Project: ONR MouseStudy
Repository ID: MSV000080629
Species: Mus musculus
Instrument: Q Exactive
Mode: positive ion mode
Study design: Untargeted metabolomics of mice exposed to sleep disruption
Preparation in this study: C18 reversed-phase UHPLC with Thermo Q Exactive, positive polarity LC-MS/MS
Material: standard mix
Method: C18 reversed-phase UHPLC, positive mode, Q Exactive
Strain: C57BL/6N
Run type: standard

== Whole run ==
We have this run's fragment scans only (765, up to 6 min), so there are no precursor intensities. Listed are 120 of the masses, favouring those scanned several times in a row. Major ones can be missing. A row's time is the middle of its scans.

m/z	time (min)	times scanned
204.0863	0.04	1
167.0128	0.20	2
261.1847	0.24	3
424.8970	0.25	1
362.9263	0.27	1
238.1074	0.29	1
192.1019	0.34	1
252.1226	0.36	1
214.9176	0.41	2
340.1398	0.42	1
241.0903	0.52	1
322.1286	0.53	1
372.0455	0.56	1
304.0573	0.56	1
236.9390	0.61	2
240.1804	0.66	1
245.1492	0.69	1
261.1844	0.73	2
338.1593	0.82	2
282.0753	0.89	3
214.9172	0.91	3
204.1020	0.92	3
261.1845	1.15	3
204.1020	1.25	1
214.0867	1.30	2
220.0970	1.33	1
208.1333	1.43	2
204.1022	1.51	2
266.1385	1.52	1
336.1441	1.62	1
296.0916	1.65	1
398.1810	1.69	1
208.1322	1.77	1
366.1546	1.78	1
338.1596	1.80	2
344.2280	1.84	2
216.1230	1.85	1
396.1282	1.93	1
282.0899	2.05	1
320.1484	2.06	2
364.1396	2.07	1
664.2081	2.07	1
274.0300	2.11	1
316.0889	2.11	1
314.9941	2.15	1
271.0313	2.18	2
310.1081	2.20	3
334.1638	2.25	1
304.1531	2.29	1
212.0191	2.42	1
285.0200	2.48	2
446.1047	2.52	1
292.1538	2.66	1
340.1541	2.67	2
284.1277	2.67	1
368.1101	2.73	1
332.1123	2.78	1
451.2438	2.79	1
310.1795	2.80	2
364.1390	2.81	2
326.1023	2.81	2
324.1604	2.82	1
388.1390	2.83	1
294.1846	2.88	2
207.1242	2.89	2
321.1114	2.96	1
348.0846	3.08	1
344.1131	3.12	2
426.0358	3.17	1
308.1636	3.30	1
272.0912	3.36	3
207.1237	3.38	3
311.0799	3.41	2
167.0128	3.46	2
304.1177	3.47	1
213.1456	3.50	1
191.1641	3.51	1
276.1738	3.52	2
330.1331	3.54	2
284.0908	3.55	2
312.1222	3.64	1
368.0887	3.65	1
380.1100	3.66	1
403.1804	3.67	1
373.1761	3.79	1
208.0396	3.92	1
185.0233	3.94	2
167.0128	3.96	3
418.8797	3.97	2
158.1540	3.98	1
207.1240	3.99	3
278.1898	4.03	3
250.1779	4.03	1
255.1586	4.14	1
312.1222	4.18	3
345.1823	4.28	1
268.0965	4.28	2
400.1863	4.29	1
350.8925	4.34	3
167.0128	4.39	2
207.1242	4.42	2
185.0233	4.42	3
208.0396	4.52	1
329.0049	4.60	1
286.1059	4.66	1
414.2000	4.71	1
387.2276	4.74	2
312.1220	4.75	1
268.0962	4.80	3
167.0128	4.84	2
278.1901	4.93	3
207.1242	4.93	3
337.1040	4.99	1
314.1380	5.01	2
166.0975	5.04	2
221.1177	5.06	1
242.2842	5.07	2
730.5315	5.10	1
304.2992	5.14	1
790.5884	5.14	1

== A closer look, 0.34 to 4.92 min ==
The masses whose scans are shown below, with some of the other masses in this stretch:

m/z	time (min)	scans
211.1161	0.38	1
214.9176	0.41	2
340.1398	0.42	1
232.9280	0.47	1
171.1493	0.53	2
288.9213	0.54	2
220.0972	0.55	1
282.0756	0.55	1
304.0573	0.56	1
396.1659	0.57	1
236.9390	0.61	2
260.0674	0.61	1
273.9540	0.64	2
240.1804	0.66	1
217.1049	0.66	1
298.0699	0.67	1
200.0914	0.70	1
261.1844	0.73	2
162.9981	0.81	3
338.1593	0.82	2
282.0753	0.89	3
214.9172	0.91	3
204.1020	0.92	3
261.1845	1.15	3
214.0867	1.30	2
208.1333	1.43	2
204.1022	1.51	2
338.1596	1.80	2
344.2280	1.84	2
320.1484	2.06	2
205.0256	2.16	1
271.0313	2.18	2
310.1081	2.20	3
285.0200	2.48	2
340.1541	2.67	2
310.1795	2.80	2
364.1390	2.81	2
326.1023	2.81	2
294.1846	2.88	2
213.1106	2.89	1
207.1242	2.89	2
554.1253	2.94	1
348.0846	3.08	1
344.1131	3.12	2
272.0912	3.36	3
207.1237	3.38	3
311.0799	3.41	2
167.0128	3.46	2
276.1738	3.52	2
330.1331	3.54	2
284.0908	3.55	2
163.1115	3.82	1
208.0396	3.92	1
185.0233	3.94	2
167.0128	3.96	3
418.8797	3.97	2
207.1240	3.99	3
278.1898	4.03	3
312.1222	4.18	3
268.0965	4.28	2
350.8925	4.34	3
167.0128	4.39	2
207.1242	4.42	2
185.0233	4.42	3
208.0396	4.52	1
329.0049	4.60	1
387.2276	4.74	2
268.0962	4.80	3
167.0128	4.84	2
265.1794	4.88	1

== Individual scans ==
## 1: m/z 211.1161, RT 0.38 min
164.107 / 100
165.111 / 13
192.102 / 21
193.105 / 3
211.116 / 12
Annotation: Likely formula C11H15NO3 ([M+H]+, ion C11H16NO3+). What was isolated is the M+1 isotope of that ion. Confidence 0.84.

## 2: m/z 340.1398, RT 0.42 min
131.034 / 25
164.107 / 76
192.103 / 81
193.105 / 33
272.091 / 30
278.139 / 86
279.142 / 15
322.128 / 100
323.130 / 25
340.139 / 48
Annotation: Ion formula probably C16H22NO7+. Confidence 0.65.
Fragment ions:
131.034: C5H7O4+
164.107: C10H14NO+
192.103: C11H14NO2+
272.091: C15H14NO4+
278.139: C15H20NO4+ loss of CH2O3
322.128: C16H20NO6+ loss of H2O
340.139: precursor

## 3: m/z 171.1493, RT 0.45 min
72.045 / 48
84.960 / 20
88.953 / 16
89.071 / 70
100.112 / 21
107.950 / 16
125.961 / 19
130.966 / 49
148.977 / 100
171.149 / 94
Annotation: Ion formula probably C9H19N2O+. Some main peaks are unassigned, so the spectrum may be mixed.

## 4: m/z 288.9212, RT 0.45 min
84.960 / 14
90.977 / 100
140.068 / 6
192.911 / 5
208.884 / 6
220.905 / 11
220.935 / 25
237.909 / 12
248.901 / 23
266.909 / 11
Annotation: Likely inorganic or metal-containing ion. Confidence 0.80.

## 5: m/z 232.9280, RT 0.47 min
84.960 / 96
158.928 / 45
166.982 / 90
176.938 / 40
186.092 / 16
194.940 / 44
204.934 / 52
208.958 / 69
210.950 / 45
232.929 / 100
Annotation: Likely inorganic or metal-containing ion. Confidence 0.80.

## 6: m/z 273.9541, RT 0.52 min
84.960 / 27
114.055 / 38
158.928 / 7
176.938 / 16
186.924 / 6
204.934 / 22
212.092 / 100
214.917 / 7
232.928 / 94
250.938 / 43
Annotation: Likely inorganic or metal-containing ion. Confidence 0.80.

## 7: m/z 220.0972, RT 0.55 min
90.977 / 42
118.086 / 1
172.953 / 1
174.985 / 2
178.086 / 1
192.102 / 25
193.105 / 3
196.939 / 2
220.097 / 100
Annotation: Ion formula probably C12H14NO3+. A better scan would help confirm this.

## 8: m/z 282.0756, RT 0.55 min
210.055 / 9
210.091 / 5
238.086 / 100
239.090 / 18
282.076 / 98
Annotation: Likely formula C16H11NO4 ([M+H]+, ion C16H12NO4+). Confidence 0.82.
Fragment ions:
210.055: C13H8NO2+ loss of C3H4O2
210.091: C14H12NO+ loss of C2O3
238.086: C15H12NO2+ loss of CO2
282.076: precursor

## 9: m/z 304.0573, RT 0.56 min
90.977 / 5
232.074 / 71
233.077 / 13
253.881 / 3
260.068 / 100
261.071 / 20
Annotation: Elutes with scan 8, and together they fit one molecule, C16H11NO4, as [M+H]+ there and [M+Na]+ here. That would make the ion C16H11NNaO4+.
Ranked candidates for C16H11NO4 [M+Na]+:
0.06 O=C(O)C(=O)N1c2ccccc2CC(=O)c2ccccc21 (in silico)
0.04 O=C(O)C(=O)N1c2ccccc2C2OC2c2ccccc21 (in silico)
0.90 not listed
Fragment ions:
232.074: C14H11NNaO+ loss of C2O3
260.068: C15H11NNaO2+ loss of CO2

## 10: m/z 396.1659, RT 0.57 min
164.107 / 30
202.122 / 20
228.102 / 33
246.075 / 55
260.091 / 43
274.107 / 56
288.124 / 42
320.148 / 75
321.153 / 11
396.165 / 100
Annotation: Ion formula probably C19H26NO8+. Confidence 0.65.
Fragment ions:
164.107: C10H14NO+
202.122: C13H16NO+
228.102: C14H14NO2+
246.075: C13H12NO4+
260.091: C14H14NO4+
274.107: C15H16NO4+
288.124: C16H18NO4+
320.148: C17H22NO5+ loss of C2H4O3
396.165: precursor

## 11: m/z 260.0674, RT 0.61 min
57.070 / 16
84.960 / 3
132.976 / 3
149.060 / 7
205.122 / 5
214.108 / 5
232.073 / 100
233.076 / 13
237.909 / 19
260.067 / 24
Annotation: Mass differences fit CO to 232.073. Candidate ion formulas, none certain: C10H15NO5P+, score 0.14. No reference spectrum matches.

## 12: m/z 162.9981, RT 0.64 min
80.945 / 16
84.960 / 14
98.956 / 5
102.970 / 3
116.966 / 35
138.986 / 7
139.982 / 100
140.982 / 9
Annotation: Likely inorganic or metal-containing ion. Confidence 0.80.

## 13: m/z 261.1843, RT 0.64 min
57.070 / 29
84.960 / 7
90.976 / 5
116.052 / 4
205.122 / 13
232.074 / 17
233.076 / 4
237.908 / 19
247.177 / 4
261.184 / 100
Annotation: The ion is C17H25O2+. A better scan would help confirm this.

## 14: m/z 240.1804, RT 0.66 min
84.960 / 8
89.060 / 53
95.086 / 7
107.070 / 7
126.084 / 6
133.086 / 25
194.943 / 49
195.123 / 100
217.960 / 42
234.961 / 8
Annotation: Likely formula C10H22O5 ([M+NH4]+, ion C10H26NO5+). Confidence 0.78. Class: Organooxygen compounds.
Ranked candidates for C10H22O5 [M+NH4]+:
0.48 3,6,9,12-Tetraoxatetradecan-1-ol, CCOCCOCCOCCOCCO
0.52 not listed
Fragment ions:
89.060: C4H9O2+
95.086: C7H11+
107.070: C4H11O3+
195.123: C8H19O5+ loss of C2H7N

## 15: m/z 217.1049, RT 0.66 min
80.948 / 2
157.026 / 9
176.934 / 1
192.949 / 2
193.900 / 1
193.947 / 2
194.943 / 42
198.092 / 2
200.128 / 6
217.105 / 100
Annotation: Likely inorganic or metal-containing ion. Confidence 0.80.

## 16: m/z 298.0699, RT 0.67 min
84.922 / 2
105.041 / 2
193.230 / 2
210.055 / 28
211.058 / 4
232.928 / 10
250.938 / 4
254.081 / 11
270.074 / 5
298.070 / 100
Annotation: Mass differences fit CO to 270.074, CO2 to 254.081. No formula scored well. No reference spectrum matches.

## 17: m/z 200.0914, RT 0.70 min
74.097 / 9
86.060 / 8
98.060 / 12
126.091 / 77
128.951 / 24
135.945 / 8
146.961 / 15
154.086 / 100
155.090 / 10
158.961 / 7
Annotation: Likely formula C9H13NO4 ([M+H]+, ion C9H14NO4+). Confidence 0.75.
Ranked candidates for C9H13NO4 [M+H]+:
0.13 4-(2,6-dioxopiperidin-1-yl)butanoic acid, O=C(O)CCCN1C(=O)CCCC1=O
0.87 not listed
Fragment ions:
86.060: C4H8NO+
98.060: C5H8NO+
126.091: C7H12NO+ loss of C2H2O3
154.086: C8H12NO2+ loss of CH2O2

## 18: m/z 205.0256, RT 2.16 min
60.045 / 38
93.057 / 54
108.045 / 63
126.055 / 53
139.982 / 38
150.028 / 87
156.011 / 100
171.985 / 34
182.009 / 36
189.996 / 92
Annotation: No formula scored well. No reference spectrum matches.

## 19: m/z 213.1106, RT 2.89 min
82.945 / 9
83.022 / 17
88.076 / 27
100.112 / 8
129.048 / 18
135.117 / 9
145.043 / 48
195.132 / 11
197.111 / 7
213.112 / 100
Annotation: Ion formula probably C11H17O4+. A better scan would help confirm this.

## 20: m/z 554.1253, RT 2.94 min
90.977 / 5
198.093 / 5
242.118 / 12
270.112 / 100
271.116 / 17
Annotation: Candidate ion formulas, none certain: C23H28N3O9S2+, score 0.15. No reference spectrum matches.

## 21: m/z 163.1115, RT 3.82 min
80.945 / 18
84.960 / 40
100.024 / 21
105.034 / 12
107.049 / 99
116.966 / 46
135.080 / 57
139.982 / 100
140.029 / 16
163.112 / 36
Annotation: The ion is C11H15O+.

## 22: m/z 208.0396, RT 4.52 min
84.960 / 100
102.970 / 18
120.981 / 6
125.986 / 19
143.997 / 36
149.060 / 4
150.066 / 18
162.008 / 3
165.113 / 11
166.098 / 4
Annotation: Probably not a sample metabolite as such: calcium adduct ion, CaC7H10N3O2+. Confidence 0.80.

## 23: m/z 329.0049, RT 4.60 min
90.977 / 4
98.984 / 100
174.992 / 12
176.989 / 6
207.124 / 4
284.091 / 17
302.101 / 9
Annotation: Likely inorganic or metal-containing ion. A better scan would help confirm this. Confidence 0.78.

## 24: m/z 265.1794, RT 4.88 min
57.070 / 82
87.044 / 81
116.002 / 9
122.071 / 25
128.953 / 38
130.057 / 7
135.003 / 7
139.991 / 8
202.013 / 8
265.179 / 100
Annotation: Ion formula probably C16H25O3+. This ion alone may not settle the call. Confidence 0.54.
Fragment ions:
57.070: C4H9+
87.044: C4H7O2+
265.179: precursor

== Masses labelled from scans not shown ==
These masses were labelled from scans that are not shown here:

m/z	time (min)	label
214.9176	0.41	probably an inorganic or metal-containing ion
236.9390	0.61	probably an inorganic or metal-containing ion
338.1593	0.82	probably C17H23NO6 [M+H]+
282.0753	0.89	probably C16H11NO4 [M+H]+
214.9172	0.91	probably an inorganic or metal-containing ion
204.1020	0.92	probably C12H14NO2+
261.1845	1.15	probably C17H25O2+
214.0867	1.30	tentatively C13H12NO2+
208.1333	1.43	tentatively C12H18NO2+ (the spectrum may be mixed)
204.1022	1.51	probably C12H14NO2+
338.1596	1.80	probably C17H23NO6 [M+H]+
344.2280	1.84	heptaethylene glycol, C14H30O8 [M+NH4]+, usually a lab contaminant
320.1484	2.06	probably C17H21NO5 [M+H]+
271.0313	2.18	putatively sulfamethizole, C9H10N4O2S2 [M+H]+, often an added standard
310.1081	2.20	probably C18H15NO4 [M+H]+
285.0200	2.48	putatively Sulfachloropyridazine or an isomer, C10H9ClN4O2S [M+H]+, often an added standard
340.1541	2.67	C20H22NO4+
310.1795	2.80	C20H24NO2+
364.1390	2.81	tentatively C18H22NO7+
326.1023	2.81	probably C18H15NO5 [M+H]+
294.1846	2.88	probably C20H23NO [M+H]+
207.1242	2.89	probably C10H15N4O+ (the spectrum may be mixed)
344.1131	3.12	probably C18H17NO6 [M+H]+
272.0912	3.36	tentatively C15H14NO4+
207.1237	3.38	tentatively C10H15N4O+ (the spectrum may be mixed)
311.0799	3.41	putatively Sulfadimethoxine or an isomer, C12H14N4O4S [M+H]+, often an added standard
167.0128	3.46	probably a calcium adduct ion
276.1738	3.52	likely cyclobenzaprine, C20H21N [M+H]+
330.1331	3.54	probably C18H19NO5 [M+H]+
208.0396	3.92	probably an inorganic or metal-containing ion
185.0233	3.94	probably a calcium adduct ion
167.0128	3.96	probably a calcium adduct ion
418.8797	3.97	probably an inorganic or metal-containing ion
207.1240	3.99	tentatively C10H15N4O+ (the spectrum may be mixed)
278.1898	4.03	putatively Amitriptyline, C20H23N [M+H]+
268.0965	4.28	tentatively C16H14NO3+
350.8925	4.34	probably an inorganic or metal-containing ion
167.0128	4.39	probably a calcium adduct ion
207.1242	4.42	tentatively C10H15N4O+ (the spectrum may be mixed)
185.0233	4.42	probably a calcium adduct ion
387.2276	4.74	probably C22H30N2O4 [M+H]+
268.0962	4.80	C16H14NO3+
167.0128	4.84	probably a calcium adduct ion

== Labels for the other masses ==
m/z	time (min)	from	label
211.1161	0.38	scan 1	perhaps an isotope peak of C11H16NO3+
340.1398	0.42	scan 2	tentatively C16H22NO7+
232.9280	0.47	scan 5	probably an inorganic or metal-containing ion
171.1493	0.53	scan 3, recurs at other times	tentatively C9H19N2O+ (the spectrum may be mixed) (perhaps background, or a peak's tail)
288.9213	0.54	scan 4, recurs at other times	probably an inorganic or metal-containing ion (perhaps background, or a peak's tail)
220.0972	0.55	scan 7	tentatively C12H14NO3+
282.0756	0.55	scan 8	probably C16H11NO4 [M+H]+
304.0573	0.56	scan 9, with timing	probably [M+Na]+ of the molecule that gives 282.0756 (C16H11NO4)
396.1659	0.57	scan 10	tentatively C19H26NO8+
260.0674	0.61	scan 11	unknown
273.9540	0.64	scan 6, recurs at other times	probably an inorganic or metal-containing ion (perhaps background, or a peak's tail)
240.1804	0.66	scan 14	probably C10H22O5 [M+NH4]+
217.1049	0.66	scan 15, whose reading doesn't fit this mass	unknown
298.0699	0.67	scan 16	unknown
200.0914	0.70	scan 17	probably C9H13NO4 [M+H]+
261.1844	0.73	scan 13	probably C17H25O2+
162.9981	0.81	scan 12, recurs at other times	probably an inorganic or metal-containing ion (perhaps background, or a peak's tail)
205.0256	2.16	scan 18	unknown
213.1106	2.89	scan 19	tentatively C11H17O4+
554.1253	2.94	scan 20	unknown
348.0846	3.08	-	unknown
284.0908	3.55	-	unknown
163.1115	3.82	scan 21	probably C11H15O+
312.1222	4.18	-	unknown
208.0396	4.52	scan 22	probably a calcium adduct ion
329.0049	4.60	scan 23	probably an inorganic or metal-containing ion
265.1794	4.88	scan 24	tentatively C16H25O3+

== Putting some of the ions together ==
- At 0.55 min, 2 masses probably come from one molecule, C16H11NO4: 282.0756 [M+H]+ and 304.0573 [M+Na]+.